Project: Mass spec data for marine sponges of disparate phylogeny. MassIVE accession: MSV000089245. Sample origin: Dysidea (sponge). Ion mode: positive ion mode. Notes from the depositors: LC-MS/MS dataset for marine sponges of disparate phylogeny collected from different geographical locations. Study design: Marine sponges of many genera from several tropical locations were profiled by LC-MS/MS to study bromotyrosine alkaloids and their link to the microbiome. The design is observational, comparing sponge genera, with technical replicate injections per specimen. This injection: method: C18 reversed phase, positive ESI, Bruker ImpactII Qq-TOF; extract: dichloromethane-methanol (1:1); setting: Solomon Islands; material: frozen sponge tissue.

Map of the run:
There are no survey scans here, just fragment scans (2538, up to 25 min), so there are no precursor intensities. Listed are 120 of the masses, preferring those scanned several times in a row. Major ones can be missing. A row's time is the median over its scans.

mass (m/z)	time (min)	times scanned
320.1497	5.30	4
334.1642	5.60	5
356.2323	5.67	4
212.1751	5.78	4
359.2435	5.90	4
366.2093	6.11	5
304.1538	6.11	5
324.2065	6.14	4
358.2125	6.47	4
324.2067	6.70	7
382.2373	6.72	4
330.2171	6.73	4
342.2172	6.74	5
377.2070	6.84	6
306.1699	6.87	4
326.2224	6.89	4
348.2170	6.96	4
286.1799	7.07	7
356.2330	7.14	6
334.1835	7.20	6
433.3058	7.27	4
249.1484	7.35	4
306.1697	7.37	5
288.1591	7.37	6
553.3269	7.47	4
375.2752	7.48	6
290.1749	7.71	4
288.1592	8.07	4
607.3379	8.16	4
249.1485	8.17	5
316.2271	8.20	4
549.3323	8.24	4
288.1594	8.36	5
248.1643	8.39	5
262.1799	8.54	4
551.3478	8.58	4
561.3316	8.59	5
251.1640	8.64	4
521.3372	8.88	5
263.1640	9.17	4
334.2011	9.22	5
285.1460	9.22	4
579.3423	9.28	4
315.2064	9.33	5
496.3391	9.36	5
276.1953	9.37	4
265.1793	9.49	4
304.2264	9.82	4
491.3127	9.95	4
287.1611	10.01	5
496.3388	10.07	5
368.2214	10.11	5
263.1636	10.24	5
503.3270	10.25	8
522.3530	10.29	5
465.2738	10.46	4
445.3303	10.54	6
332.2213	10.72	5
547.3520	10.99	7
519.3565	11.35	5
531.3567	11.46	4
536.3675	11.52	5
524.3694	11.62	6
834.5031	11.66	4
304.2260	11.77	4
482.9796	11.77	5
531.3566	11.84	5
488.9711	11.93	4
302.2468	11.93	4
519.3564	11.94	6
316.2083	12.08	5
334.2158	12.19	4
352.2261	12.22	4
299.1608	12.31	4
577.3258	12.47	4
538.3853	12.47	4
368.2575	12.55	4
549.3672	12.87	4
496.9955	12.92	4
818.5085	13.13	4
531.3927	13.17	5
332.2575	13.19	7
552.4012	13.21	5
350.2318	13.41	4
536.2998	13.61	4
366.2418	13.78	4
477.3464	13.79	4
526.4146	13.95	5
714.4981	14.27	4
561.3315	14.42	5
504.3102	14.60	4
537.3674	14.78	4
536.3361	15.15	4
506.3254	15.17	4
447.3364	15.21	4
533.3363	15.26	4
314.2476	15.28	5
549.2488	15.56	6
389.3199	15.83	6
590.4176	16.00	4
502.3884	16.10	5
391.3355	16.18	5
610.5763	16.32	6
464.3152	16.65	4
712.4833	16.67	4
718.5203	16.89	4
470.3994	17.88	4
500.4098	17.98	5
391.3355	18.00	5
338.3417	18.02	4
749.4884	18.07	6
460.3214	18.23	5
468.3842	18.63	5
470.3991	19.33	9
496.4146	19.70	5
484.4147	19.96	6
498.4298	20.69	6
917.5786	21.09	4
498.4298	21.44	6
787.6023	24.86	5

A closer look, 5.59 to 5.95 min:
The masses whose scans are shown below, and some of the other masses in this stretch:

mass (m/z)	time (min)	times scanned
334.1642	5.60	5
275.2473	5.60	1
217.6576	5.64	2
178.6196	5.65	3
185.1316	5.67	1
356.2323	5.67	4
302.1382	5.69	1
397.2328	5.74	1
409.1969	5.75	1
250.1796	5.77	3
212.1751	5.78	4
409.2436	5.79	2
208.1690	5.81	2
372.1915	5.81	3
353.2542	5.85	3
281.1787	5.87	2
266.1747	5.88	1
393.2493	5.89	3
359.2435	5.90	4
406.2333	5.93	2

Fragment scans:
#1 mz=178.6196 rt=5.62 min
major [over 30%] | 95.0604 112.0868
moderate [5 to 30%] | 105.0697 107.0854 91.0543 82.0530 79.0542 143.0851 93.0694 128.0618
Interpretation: Unassigned.

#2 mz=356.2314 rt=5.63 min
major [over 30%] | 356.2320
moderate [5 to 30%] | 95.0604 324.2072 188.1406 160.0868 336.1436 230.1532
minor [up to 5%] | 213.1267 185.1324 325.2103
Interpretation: Low-mass fragments fit 95.0604 C5H7N2+.

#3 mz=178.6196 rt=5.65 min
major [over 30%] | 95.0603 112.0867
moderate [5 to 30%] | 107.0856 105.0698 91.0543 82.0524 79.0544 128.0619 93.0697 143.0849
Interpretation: Not annotated.

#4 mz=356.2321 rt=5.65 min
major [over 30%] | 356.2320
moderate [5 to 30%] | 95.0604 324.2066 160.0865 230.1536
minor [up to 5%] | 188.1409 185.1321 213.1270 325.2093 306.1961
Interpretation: Precursor loses CH4O to 324.2066. Low-mass fragments fit 160.0865 C9H10N3+, 95.0604 C5H7N2+. Candidate ion formulas, none certain: C21H30N3O2+ 0.46.

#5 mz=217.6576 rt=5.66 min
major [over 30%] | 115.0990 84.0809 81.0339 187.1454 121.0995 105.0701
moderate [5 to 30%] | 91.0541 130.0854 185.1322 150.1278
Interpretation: Not annotated.

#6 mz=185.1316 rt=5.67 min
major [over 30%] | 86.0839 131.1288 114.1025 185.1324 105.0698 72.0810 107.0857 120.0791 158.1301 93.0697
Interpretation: Precursor loses C6H6 to 107.0857. Low-mass fragments fit 107.0857 C8H11+, 105.0698 C8H9+, 93.0697 C7H9+.

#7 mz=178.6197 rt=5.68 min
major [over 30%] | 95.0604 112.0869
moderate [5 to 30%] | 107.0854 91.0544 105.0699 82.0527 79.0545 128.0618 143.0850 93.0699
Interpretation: No confident match or formula.

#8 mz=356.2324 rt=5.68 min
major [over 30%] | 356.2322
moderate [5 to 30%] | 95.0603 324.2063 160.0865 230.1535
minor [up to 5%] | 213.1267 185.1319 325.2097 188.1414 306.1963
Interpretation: Precursor loses CH4O to 324.2063. Low-mass fragments fit 160.0865 C9H10N3+, 95.0603 C5H7N2+. Candidate ion formulas, none certain: C21H30N3O2+ 0.47.

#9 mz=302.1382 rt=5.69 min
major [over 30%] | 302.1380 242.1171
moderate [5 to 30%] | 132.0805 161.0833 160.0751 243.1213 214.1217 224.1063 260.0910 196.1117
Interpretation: The ion is C17H20NO4+.
Peak assignments:
  302.1380 = precursor
  260.0910 = C14H14NO4+ (loss of C3H6)
  242.1171 = C15H16NO2+ (loss of C2H4O2)
  224.1063 = C15H14NO+ (loss of C2H6O3)
  214.1217 = C14H16NO+ (loss of C3H4O3)
  196.1117 = C14H14N+ (loss of C3H6O4)
  161.0833 = C10H11NO+•
  160.0751 = C10H10NO+ (loss of C7H10O3)
  132.0805 = C9H10N+ (loss of C8H10O4)

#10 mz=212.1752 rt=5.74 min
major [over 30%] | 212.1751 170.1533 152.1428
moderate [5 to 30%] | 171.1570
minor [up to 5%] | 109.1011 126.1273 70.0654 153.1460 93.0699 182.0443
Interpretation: Likely formula C11H21N3O ([M+H]+, ion C11H22N3O+).
Peak assignments:
  212.1751 = precursor
  170.1533 = C10H20NO+ (loss of CH2N2)
  152.1428 = C10H18N+ (loss of CH4N2O)
  126.1273 = C8H16N+ (loss of C3H6N2O)
  109.1011 = C8H13+ (loss of C3H9N3O)
  93.0699 = C7H9+ (loss of C4H13N3O)
  70.0654 = C4H8N+ (loss of C7H14N2O)
Ranked candidates for C11H21N3O [M+H]+:
  6-epi-monanchorin, CCCCCC1OC2CCC1NC(=N)N2 41%
  5-pentyl-9-oxa-2,4-diazabicyclo[4.2.1]non-2-en-3-amine, CCCCCC1N=C(N)NC2CCC1O2 13%
  other 46%

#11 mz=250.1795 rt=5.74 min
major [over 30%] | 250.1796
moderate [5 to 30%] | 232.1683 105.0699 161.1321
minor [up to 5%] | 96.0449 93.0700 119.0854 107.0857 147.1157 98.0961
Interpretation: Likely formula C15H23NO2 ([M+H]+, ion C15H24NO2+).
Peak assignments:
  250.1796 = precursor
  232.1683 = C15H22NO+ (loss of H2O)
  161.1321 = C12H17+ (loss of C3H7NO2)
  147.1157 = C11H15+ (loss of C4H9NO2)
  119.0854 = C9H11+ (loss of C6H13NO2)
  107.0857 = C8H11+ (loss of C7H13NO2)
  105.0699 = C8H9+ (loss of C7H15NO2)
  98.0961 = C6H12N+ (loss of C9H12O2)
  96.0449 = C5H6NO+ (loss of C10H18O)
  93.0700 = C7H9+ (loss of C8H15NO2)

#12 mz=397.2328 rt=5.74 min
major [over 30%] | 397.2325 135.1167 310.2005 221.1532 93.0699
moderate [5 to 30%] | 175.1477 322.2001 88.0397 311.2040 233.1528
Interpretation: Precursor loses C2H5NO2 to 322.2001. Candidate ion formulas, none certain: C20H33N2O6+ 0.65. The first would be C20H32N2O6 as [M+H]+. Under C20H33N2O6+: assigned product ions: 322.2001 C18H28NO4+, 310.2005 C17H28NO4+, 233.1528 C15H21O2+, 221.1532 C14H21O2+, 175.1477 C13H19+, 93.0699 C7H9+, 88.0397 C3H6NO2+.

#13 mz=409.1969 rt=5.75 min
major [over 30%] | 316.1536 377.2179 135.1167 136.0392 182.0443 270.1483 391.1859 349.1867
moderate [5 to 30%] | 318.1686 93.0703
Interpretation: Precursor loses H2O to 391.1859. Low-mass fragments fit 93.0703 C7H9+.

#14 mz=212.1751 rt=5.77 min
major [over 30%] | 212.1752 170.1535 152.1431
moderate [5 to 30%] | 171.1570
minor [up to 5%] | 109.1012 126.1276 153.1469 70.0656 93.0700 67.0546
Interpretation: Likely formula C11H21N3O ([M+H]+, ion C11H22N3O+).
Peak assignments:
  212.1752 = precursor
  170.1535 = C10H20NO+ (loss of CH2N2)
  152.1431 = C10H18N+ (loss of CH4N2O)
  126.1276 = C8H16N+ (loss of C3H6N2O)
  109.1012 = C8H13+ (loss of C3H9N3O)
  93.0700 = C7H9+ (loss of C4H13N3O)
  70.0656 = C4H8N+ (loss of C7H14N2O)
  67.0546 = C5H7+ (loss of C6H15N3O)
Ranked candidates for C11H21N3O [M+H]+:
  6-epi-monanchorin, CCCCCC1OC2CCC1NC(=N)N2 41%
  5-pentyl-9-oxa-2,4-diazabicyclo[4.2.1]non-2-en-3-amine, CCCCCC1N=C(N)NC2CCC1O2 13%
  other 46%

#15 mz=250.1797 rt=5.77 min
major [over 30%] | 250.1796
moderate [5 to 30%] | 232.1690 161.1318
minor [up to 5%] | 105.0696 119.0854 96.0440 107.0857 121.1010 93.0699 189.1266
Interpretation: Likely formula C15H23NO2 ([M+H]+, ion C15H24NO2+).
Peak assignments:
  250.1796 = precursor
  232.1690 = C15H22NO+ (loss of H2O)
  189.1266 = C13H17O+ (loss of C2H7NO)
  161.1318 = C12H17+ (loss of C3H7NO2)
  119.0854 = C9H11+ (loss of C6H13NO2)
  107.0857 = C8H11+ (loss of C7H13NO2)
  105.0696 = C8H9+ (loss of C7H15NO2)
  96.0440 = C5H6NO+ (loss of C10H18O)
  93.0699 = C7H9+ (loss of C8H15NO2)

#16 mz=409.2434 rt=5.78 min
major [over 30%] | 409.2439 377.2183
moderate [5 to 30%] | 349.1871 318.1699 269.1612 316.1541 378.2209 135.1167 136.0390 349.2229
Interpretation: Precursor loses CH4O to 377.2183, C2H4O2 to 349.2229. Candidate ion formulas, none certain: C20H33N4O5+ 0.44.

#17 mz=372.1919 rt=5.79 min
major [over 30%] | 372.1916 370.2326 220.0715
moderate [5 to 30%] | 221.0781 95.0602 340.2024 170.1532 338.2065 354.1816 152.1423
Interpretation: Low-mass fragments fit 152.1423 C10H18N+, 95.0602 C5H7N2+.

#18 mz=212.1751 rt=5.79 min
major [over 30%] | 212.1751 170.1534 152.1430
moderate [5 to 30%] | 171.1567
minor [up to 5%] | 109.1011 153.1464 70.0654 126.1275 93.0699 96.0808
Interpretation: Likely formula C11H21N3O ([M+H]+, ion C11H22N3O+).
Peak assignments:
  212.1751 = precursor
  170.1534 = C10H20NO+ (loss of CH2N2)
  152.1430 = C10H18N+ (loss of CH4N2O)
  126.1275 = C8H16N+ (loss of C3H6N2O)
  109.1011 = C8H13+ (loss of C3H9N3O)
  96.0808 = C6H10N+ (loss of C5H12N2O)
  93.0699 = C7H9+ (loss of C4H13N3O)
  70.0654 = C4H8N+ (loss of C7H14N2O)
Ranked candidates for C11H21N3O [M+H]+:
  6-epi-monanchorin, CCCCCC1OC2CCC1NC(=N)N2 41%
  5-pentyl-9-oxa-2,4-diazabicyclo[4.2.1]non-2-en-3-amine, CCCCCC1N=C(N)NC2CCC1O2 13%
  other 46%

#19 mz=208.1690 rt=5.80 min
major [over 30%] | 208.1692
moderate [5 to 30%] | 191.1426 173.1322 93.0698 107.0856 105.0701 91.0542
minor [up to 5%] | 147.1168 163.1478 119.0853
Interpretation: The ion is C13H22NO+.
Peak assignments:
  208.1692 = precursor
  191.1426 = C13H19O+ (loss of NH3)
  173.1322 = C13H17+ (loss of H2O + NH3)
  163.1478 = C12H19+ (loss of CH3NO)
  147.1168 = C11H15+ (loss of C2H7NO)
  119.0853 = C9H11+ (loss of C4H11NO)
  107.0856 = C8H11+ (loss of C5H11NO)
  105.0701 = C8H9+ (loss of C5H13NO)
  93.0698 = C7H9+ (loss of C6H13NO)
  91.0542 = C7H7+ (loss of C6H15NO)

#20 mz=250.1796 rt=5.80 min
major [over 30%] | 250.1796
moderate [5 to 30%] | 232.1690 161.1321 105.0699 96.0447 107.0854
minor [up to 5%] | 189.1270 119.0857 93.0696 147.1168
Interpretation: Likely formula C15H23NO2 ([M+H]+, ion C15H24NO2+).
Peak assignments:
  250.1796 = precursor
  232.1690 = C15H22NO+ (loss of H2O)
  189.1270 = C13H17O+ (loss of C2H7NO)
  161.1321 = C12H17+ (loss of C3H7NO2)
  147.1168 = C11H15+ (loss of C4H9NO2)
  119.0857 = C9H11+ (loss of C6H13NO2)
  107.0854 = C8H11+ (loss of C7H13NO2)
  105.0699 = C8H9+ (loss of C7H15NO2)
  96.0447 = C5H6NO+ (loss of C10H18O)
  93.0696 = C7H9+ (loss of C8H15NO2)

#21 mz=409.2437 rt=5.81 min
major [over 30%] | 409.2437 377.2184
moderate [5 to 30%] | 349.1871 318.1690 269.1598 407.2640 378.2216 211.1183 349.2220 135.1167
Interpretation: Precursor loses CH4O to 377.2184, C2H4O2 to 349.2220. Candidate ion formulas, none certain: C20H33N4O5+ 0.12.

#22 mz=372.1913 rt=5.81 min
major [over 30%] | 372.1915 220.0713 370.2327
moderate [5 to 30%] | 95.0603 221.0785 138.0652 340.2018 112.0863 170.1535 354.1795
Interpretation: Low-mass fragments fit 138.0652 C6H8N3O+, 112.0863 C5H10N3+, 95.0603 C5H7N2+.

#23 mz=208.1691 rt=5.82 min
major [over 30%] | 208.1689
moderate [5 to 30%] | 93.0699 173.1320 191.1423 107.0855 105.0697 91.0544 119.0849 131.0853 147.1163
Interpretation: The ion is C13H22NO+.
Peak assignments:
  208.1689 = precursor
  191.1423 = C13H19O+ (loss of NH3)
  173.1320 = C13H17+ (loss of H2O + NH3)
  147.1163 = C11H15+ (loss of C2H7NO)
  131.0853 = C10H11+
  119.0849 = C9H11+ (loss of C4H11NO)
  107.0855 = C8H11+ (loss of C5H11NO)
  105.0697 = C8H9+ (loss of C5H13NO)
  93.0699 = C7H9+ (loss of C6H13NO)
  91.0544 = C7H7+ (loss of C6H15NO)

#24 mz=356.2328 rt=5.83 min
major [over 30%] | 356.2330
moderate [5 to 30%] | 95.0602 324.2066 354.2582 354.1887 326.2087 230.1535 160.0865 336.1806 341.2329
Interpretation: Ion formula probably C21H30N3O2+.
Peak assignments:
  356.2330 = precursor
  324.2066 = C20H26N3O+ (loss of CH4O)
  230.1535 = C15H20NO+ (loss of C6H10N2O)
  160.0865 = C9H10N3+ (loss of C12H20O2)
  95.0602 = C5H7N2+

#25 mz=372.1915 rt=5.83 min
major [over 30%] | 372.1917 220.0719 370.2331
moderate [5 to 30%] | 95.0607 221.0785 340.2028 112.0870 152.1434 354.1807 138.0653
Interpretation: Precursor loses H2O to 354.1807. Low-mass fragments fit 152.1434 C10H18N+, 138.0653 C6H8N3O+, 95.0607 C5H7N2+.

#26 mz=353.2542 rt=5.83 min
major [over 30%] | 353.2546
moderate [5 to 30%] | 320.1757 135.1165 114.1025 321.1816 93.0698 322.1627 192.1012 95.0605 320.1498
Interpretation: Low-mass fragments fit 95.0605 C5H7N2+, 93.0698 C7H9+.

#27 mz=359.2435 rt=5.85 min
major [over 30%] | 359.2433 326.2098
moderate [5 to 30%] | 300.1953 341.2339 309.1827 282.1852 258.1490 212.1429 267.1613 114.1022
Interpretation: Ion formula probably C20H31N4O2+.
Peak assignments:
  359.2433 = precursor
  341.2339 = C20H29N4O+ (loss of H2O)
  326.2098 = C19H26N4O+•
  309.1827 = C19H23N3O+•
  300.1953 = C19H26NO2+ (loss of CH5N3)
  282.1852 = C19H24NO+ (loss of CH7N3O)
  267.1613 = C18H21NO+•
  258.1490 = C16H20NO2+ (loss of C4H11N3)
  212.1429 = C15H18N+ (loss of C5H13N3O2)
  114.1022 = C5H12N3+

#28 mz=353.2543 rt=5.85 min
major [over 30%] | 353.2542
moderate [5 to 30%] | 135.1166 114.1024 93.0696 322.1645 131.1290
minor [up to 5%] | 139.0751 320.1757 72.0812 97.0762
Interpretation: Low-mass fragments fit 131.1290 C5H15N4+, 114.1024 C5H12N3+, 97.0762 C5H9N2+, 93.0696 C7H9+, 72.0812 C4H10N+. Candidate ion formulas, none certain: C18H33N4O3+ 0.19.

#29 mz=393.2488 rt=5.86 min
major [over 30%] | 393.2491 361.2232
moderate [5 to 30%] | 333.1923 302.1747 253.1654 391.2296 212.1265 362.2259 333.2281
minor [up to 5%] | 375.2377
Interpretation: Likely formula C20H32N4O4 ([M+H]+, ion C20H33N4O4+).
Peak assignments:
  393.2491 = precursor
  375.2377 = C20H31N4O3+ (loss of H2O)
  361.2232 = C19H29N4O3+ (loss of CH4O)
  333.2281 = C18H29N4O2+ (loss of C2H4O2)
  333.1923 = C17H25N4O3+ (loss of C3H8O)
  302.1747 = C18H24NO3+ (loss of C2H9N3O)
  253.1654 = C12H21N4O2+ (loss of C8H12O2)
  212.1265 = C9H16N4O2+•

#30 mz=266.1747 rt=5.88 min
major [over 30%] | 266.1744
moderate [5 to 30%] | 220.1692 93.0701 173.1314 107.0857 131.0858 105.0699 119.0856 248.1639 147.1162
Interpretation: The ion is C15H24NO3+.
Peak assignments:
  266.1744 = precursor
  248.1639 = C15H22NO2+ (loss of H2O)
  220.1692 = C14H22NO+ (loss of CH2O2)
  173.1314 = C13H17+ (loss of C2H7NO3)
  147.1162 = C11H15+ (loss of C4H9NO3)
  131.0858 = C10H11+ (loss of C5H13NO3)
  119.0856 = C9H11+ (loss of C6H13NO3)
  107.0857 = C8H11+ (loss of C7H13NO3)
  105.0699 = C8H9+ (loss of C7H15NO3)
  93.0701 = C7H9+ (loss of C8H15NO3)

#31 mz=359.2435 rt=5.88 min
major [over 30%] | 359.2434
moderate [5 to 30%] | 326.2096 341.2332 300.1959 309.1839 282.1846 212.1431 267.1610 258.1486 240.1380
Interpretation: Ion formula probably C20H31N4O2+.
Peak assignments:
  359.2434 = precursor
  341.2332 = C20H29N4O+ (loss of H2O)
  326.2096 = C19H26N4O+•
  309.1839 = C19H23N3O+•
  300.1959 = C19H26NO2+ (loss of CH5N3)
  282.1846 = C19H24NO+ (loss of CH7N3O)
  267.1610 = C18H21NO+•
  258.1486 = C16H20NO2+ (loss of C4H11N3)
  240.1380 = C16H18NO+ (loss of C4H13N3O)
  212.1431 = C15H18N+ (loss of C5H13N3O2)

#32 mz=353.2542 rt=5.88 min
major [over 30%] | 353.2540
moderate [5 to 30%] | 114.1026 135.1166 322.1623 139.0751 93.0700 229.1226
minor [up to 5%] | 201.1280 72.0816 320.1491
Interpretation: Low-mass fragments fit 93.0700 C7H9+.

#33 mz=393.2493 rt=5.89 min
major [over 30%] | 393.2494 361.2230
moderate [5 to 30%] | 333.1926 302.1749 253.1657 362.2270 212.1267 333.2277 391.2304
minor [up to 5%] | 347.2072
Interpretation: Likely formula C20H32N4O4 ([M+H]+, ion C20H33N4O4+).
Peak assignments:
  393.2494 = precursor
  361.2230 = C19H29N4O3+ (loss of CH4O)
  347.2072 = C18H27N4O3+ (loss of C2H6O)
  333.2277 = C18H29N4O2+ (loss of C2H4O2)
  333.1926 = C17H25N4O3+ (loss of C3H8O)
  302.1749 = C18H24NO3+ (loss of C2H9N3O)
  253.1657 = C12H21N4O2+ (loss of C8H12O2)

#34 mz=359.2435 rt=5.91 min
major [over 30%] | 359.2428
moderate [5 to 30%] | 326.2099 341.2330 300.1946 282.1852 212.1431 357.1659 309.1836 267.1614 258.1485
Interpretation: Ion formula probably C20H31N4O2+.
Peak assignments:
  359.2428 = precursor
  341.2330 = C20H29N4O+ (loss of H2O)
  326.2099 = C19H26N4O+•
  309.1836 = C19H23N3O+•
  300.1946 = C19H26NO2+ (loss of CH5N3)
  282.1852 = C19H24NO+ (loss of CH7N3O)
  267.1614 = C18H21NO+•
  258.1485 = C16H20NO2+ (loss of C4H11N3)
  212.1431 = C15H18N+ (loss of C5H13N3O2)

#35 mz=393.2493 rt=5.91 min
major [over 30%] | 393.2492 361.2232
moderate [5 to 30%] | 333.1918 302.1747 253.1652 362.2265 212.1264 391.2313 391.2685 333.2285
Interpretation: Likely formula C20H32N4O4 ([M+H]+, ion C20H33N4O4+).
Peak assignments:
  393.2492 = precursor
  361.2232 = C19H29N4O3+ (loss of CH4O)
  333.2285 = C18H29N4O2+ (loss of C2H4O2)
  333.1918 = C17H25N4O3+ (loss of C3H8O)
  302.1747 = C18H24NO3+ (loss of C2H9N3O)
  253.1652 = C12H21N4O2+ (loss of C8H12O2)
  212.1264 = C9H16N4O2+•

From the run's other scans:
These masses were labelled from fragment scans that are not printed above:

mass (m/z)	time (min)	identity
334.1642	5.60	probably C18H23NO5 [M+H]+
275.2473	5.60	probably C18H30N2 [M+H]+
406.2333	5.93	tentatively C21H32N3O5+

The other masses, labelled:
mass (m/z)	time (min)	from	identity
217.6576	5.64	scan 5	unknown
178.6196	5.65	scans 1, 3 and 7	unknown
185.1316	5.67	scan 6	unknown
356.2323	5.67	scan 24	tentatively C21H30N3O2+
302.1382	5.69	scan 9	C17H20NO4+
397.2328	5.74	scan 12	unknown
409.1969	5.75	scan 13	unknown
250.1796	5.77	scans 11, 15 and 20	probably C15H23NO2 [M+H]+
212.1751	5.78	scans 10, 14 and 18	probably C11H21N3O [M+H]+
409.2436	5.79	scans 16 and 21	unknown
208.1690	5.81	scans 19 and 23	C13H22NO+
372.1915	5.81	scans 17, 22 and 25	unknown
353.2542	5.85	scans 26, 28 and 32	unknown
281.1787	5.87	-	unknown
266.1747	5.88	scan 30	C15H24NO3+
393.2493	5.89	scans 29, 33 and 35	probably C20H32N4O4 [M+H]+
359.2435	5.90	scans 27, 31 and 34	tentatively C20H31N4O2+